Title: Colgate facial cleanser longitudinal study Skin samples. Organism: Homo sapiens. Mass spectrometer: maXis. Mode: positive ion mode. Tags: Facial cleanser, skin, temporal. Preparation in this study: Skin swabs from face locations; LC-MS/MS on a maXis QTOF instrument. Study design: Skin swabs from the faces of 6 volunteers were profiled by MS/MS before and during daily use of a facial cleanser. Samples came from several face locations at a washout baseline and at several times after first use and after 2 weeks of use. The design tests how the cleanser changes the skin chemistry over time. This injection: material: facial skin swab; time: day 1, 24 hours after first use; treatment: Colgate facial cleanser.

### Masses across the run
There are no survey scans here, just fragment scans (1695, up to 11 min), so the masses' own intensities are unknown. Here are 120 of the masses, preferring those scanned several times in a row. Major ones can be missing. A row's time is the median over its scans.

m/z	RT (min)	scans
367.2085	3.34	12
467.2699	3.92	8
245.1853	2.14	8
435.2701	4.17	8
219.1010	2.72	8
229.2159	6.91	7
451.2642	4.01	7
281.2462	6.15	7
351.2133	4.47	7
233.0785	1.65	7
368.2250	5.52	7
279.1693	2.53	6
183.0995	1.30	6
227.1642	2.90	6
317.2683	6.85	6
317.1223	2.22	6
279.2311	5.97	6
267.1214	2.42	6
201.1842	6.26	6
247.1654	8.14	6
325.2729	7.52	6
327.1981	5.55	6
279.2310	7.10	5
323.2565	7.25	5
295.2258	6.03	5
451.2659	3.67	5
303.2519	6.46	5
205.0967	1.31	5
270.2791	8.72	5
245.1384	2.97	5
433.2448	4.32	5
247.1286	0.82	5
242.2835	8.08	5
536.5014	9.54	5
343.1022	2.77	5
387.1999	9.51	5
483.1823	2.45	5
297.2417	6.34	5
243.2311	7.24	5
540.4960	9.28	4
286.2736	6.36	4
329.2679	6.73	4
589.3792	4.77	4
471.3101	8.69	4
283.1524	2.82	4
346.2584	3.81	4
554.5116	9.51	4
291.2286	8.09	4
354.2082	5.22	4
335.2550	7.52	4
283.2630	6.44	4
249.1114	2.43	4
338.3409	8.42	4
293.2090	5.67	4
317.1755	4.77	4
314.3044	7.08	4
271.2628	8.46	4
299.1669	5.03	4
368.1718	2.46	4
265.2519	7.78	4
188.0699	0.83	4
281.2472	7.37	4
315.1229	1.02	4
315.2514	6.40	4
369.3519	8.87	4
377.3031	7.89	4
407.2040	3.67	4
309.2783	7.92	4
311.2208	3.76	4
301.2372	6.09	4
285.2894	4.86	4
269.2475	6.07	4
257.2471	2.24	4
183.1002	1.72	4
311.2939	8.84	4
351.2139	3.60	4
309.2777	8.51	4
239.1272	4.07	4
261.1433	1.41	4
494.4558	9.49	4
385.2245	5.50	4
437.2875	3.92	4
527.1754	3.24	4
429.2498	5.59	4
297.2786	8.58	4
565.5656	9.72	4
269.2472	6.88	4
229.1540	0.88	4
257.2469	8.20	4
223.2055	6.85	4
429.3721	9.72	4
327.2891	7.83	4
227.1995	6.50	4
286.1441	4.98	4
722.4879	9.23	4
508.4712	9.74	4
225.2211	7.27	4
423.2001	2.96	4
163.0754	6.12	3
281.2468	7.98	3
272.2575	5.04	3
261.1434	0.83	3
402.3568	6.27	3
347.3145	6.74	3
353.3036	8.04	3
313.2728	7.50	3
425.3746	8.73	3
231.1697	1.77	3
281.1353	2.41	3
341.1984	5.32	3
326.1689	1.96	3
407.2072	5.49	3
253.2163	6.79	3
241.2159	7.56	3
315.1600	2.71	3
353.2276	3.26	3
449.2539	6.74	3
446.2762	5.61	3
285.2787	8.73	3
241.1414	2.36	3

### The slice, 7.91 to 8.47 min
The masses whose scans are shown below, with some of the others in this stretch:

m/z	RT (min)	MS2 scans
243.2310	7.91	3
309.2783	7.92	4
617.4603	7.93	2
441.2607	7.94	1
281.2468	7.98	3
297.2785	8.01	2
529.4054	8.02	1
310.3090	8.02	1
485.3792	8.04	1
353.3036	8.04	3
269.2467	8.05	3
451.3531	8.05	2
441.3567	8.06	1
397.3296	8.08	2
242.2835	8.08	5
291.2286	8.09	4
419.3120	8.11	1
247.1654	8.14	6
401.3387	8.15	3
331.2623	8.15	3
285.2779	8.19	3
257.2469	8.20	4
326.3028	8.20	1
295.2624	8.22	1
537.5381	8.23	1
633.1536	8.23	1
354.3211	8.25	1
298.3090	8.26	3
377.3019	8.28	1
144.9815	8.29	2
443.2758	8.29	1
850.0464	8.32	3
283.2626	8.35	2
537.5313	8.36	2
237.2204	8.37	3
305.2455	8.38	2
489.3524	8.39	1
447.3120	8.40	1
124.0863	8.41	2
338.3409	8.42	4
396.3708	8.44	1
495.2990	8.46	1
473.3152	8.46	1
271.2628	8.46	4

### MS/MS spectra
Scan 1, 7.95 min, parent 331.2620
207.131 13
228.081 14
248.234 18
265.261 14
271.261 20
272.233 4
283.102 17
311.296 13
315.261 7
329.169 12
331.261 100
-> Composition C20H36NaO2+; not identified further. Another ion of the same compound would help confirm this.

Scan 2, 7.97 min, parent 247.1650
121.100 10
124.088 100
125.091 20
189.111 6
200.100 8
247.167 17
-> Tentative composition C12H19N6+. This scan alone may not settle the call. Confidence 0.89.

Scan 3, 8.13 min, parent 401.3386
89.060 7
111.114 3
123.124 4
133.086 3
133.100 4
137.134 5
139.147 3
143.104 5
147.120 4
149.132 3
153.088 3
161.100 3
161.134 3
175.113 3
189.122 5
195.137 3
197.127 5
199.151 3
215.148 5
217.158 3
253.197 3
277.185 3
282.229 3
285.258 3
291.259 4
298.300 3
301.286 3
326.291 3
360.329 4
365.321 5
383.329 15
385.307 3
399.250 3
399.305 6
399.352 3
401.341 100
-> Tentative composition C27H45O2+.

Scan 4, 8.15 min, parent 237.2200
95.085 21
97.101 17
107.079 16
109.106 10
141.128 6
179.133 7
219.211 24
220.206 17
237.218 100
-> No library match. No formula scored well. Low-mass fragments fit 97.101 C7H13+.

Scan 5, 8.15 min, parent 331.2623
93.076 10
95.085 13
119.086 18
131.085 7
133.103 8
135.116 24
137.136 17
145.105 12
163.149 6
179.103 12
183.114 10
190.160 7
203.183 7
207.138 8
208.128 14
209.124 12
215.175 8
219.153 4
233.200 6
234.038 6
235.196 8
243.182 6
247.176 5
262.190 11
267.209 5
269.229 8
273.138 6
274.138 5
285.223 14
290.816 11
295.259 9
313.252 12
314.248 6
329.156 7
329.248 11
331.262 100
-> Composition C22H35O2+; not identified further.

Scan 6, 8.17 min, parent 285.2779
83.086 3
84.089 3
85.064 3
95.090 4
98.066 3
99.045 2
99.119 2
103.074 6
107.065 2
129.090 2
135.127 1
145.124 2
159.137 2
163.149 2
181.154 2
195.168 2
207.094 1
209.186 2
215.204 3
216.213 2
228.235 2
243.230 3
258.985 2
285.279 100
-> Likely formula C18H36O2 ([M+H]+, ion C18H37O2+).

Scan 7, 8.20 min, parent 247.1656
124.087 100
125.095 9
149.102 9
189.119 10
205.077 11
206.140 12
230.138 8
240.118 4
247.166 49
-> Composition C12H19N6+; not identified further. This scan alone may not settle the call. Confidence 0.95.

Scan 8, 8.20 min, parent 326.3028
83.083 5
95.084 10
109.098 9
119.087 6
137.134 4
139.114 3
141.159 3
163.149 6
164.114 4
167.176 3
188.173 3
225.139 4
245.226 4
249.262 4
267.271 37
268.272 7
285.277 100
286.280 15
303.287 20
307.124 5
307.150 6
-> Composition C20H40NO2+; not identified further. This scan alone may not settle the call. Confidence 0.97.

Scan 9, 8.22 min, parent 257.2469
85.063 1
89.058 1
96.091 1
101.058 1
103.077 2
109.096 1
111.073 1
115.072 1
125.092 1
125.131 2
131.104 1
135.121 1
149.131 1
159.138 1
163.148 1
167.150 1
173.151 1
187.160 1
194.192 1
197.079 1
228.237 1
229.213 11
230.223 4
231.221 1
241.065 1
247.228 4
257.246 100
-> Composition C16H33O2+; not identified further.

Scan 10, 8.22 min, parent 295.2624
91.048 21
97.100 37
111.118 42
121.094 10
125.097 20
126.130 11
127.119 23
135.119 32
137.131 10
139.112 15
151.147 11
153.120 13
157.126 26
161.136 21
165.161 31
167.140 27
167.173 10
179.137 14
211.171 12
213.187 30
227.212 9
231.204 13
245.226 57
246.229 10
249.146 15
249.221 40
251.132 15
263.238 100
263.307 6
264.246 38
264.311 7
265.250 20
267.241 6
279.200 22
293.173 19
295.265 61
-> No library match. No formula scored well. Precursor loses CH2O to 265.250, C2H6O to 249.221. Low-mass fragments fit 125.097 C8H13O+.

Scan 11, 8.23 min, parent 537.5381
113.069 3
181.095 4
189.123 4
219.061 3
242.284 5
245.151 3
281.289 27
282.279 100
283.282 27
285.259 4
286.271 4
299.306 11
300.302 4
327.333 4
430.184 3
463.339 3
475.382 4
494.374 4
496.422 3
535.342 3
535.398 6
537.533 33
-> Tentatively N-[2-(hexadecanoylamino)ethyl]hexadecanamide, CCCCCCCCCCCCCCCC(=O)NCCNC(=O)CCCCCCCCCCCCCCC or a related isomer (C34H68N2O2, [M+H]+). Confidence 0.62. Likely class: Fatty Acyls. This scan alone may not settle the call.

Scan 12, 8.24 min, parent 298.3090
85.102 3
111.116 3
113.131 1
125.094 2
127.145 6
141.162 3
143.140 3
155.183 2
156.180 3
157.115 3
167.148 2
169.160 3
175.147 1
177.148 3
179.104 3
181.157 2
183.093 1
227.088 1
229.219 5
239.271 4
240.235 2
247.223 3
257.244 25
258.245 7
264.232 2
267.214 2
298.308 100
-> Tentative composition C19H40NO+.

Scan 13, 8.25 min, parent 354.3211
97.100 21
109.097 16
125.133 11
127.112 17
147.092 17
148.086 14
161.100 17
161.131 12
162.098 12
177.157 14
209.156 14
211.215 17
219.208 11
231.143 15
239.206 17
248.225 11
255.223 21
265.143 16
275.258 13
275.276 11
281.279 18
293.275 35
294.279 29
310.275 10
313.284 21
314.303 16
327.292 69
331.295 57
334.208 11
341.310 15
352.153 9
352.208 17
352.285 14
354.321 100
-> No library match. No formula scored well. Low-mass fragments fit 125.133 C9H17+, 97.100 C7H13+.

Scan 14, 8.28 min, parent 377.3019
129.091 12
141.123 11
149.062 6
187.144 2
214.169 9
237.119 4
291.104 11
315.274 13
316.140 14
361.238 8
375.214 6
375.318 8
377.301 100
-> Tentative composition C22H42NaO3+. Another ion of the same compound would help confirm this.

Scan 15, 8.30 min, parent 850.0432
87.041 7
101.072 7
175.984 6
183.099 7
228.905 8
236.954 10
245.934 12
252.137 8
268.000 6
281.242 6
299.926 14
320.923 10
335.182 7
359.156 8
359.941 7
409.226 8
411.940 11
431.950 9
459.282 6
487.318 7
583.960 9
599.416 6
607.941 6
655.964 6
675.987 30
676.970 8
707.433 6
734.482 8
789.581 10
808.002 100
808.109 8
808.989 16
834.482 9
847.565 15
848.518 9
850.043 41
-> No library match. No formula scored well. Low-mass fragments fit 101.072 C4H9N2O+.

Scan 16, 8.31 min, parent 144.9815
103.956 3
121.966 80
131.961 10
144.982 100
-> Reads as inorganic or metal-containing ion. Confidence 0.80.

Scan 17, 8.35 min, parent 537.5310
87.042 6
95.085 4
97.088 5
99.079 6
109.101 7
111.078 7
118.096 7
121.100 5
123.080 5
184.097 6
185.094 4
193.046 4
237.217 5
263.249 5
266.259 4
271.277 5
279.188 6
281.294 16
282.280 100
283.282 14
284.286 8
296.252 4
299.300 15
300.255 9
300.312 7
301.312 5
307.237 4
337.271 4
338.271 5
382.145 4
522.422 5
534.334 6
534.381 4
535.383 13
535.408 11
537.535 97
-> Tentatively N-[2-(hexadecanoylamino)ethyl]hexadecanamide, CCCCCCCCCCCCCCCC(=O)NCCNC(=O)CCCCCCCCCCCCCCC or a related isomer (C34H68N2O2, [M+H]+). This scan alone may not settle the call. Confidence 0.70.

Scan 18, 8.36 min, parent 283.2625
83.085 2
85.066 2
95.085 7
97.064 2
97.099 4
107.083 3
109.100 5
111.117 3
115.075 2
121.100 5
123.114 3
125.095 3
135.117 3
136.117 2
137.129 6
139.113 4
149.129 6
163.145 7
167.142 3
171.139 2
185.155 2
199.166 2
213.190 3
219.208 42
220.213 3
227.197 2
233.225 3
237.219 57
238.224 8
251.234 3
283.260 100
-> Likely the lipid FA 16:1 ethyl ester (C18H34O2, [M+H]+).

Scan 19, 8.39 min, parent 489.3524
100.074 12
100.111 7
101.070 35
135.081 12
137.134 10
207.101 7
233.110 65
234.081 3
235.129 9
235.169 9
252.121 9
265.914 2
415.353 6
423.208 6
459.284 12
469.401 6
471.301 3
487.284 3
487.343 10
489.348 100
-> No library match. No formula scored well. Low-mass fragments fit 101.070 C4H9N2O+, 100.111 C6H14N+.

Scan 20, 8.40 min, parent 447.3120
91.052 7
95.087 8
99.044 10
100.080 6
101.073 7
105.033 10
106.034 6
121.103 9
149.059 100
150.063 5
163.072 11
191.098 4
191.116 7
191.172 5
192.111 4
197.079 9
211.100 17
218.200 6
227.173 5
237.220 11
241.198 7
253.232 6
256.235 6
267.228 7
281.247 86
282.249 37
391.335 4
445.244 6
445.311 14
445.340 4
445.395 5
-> Likely formula C27H42O5 ([M+H]+, ion C27H43O5+). Confidence 0.88. Likely class: Benzene and substituted derivatives. This scan alone may not settle the call.
Candidates for C27H42O5 [M+H]+, with the chance of each:
CCCCCCC=CCCCCCCCC(=O)OCCOCCOC(=O)c1ccccc1 (in silico) (0.17)
not listed (0.83)

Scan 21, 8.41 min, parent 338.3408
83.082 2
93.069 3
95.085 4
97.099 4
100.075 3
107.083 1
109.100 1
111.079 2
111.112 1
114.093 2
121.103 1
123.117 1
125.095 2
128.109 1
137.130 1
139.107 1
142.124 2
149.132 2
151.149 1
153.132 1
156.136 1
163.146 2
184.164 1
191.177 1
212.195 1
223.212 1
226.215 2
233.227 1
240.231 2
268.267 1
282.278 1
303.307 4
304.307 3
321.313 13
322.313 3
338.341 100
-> Likely the lipid FA 22:1 amide (C22H43NO, [M+H]+). Confidence 0.75.

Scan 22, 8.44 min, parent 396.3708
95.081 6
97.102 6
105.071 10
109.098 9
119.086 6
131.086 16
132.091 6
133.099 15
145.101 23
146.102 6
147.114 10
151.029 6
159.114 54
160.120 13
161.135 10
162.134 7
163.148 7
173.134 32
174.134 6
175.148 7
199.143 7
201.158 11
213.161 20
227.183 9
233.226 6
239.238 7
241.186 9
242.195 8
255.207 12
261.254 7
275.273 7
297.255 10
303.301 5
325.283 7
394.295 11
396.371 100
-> Tentative composition C29H47+. The selected precursor is its M+1 isotope peak.

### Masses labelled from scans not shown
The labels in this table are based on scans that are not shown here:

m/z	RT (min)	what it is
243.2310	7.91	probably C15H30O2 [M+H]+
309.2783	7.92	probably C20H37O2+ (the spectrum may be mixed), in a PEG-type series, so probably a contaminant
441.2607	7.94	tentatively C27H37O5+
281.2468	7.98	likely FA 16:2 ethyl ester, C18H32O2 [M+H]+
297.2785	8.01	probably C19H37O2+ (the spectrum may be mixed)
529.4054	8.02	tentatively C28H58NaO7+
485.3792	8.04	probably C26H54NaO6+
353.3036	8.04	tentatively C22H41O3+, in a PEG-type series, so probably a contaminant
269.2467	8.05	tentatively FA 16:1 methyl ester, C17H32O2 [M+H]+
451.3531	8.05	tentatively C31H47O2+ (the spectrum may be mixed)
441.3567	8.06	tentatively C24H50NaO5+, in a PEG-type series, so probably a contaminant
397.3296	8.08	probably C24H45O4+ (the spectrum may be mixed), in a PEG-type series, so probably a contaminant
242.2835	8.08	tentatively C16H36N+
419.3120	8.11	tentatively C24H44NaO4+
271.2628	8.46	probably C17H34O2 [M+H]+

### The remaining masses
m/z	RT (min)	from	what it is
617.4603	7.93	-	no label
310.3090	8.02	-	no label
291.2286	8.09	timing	probably [M+Na]+ of the molecule that gives 269.2467 (tentatively FA 16:1 methyl ester)
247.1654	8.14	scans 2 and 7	tentatively C12H19N6+
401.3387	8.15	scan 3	tentatively C27H45O2+
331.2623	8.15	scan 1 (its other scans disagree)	probably C20H36NaO2+
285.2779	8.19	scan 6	probably C18H36O2 [M+H]+
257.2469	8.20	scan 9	probably C16H33O2+
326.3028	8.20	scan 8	probably C20H40NO2+
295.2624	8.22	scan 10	no label
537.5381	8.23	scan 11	tentatively N-[2-(hexadecanoylamino)ethyl]hexadecanamide or an isomer, C34H68N2O2 [M+H]+, usually a lab contaminant
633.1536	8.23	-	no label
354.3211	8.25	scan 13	no label
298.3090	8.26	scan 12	tentatively C19H40NO+
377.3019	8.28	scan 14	tentatively C22H42NaO3+
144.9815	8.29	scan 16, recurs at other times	probably an inorganic or metal-containing ion (perhaps background, or a peak's tail)
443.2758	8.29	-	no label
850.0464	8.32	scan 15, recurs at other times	no label (perhaps background, or a peak's tail)
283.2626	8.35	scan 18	likely FA 16:1 ethyl ester, C18H34O2 [M+H]+
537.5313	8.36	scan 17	tentatively N-[2-(hexadecanoylamino)ethyl]hexadecanamide or an isomer, C34H68N2O2 [M+H]+, usually a lab contaminant
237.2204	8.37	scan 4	no label
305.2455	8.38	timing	probably [M+Na]+ of the molecule that gives 283.2626 (likely FA 16:1 ethyl ester)
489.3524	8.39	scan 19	no label
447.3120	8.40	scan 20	probably C27H42O5 [M+H]+
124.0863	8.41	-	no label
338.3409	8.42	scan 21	likely FA 22:1 amide, C22H43NO [M+H]+, usually a lab contaminant
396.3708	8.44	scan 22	perhaps an isotope peak of C29H47+
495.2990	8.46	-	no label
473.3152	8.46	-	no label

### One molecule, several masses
- At 8.05 min, 2 masses probably come from one molecule, tentatively FA 16:1 methyl ester (C17H32O2): 269.2467 [M+H]+ and 291.2286 [M+Na]+.
- At 8.35 min, 2 masses probably come from one molecule, likely FA 16:1 ethyl ester (C18H34O2): 283.2626 [M+H]+ and 305.2455 [M+Na]+.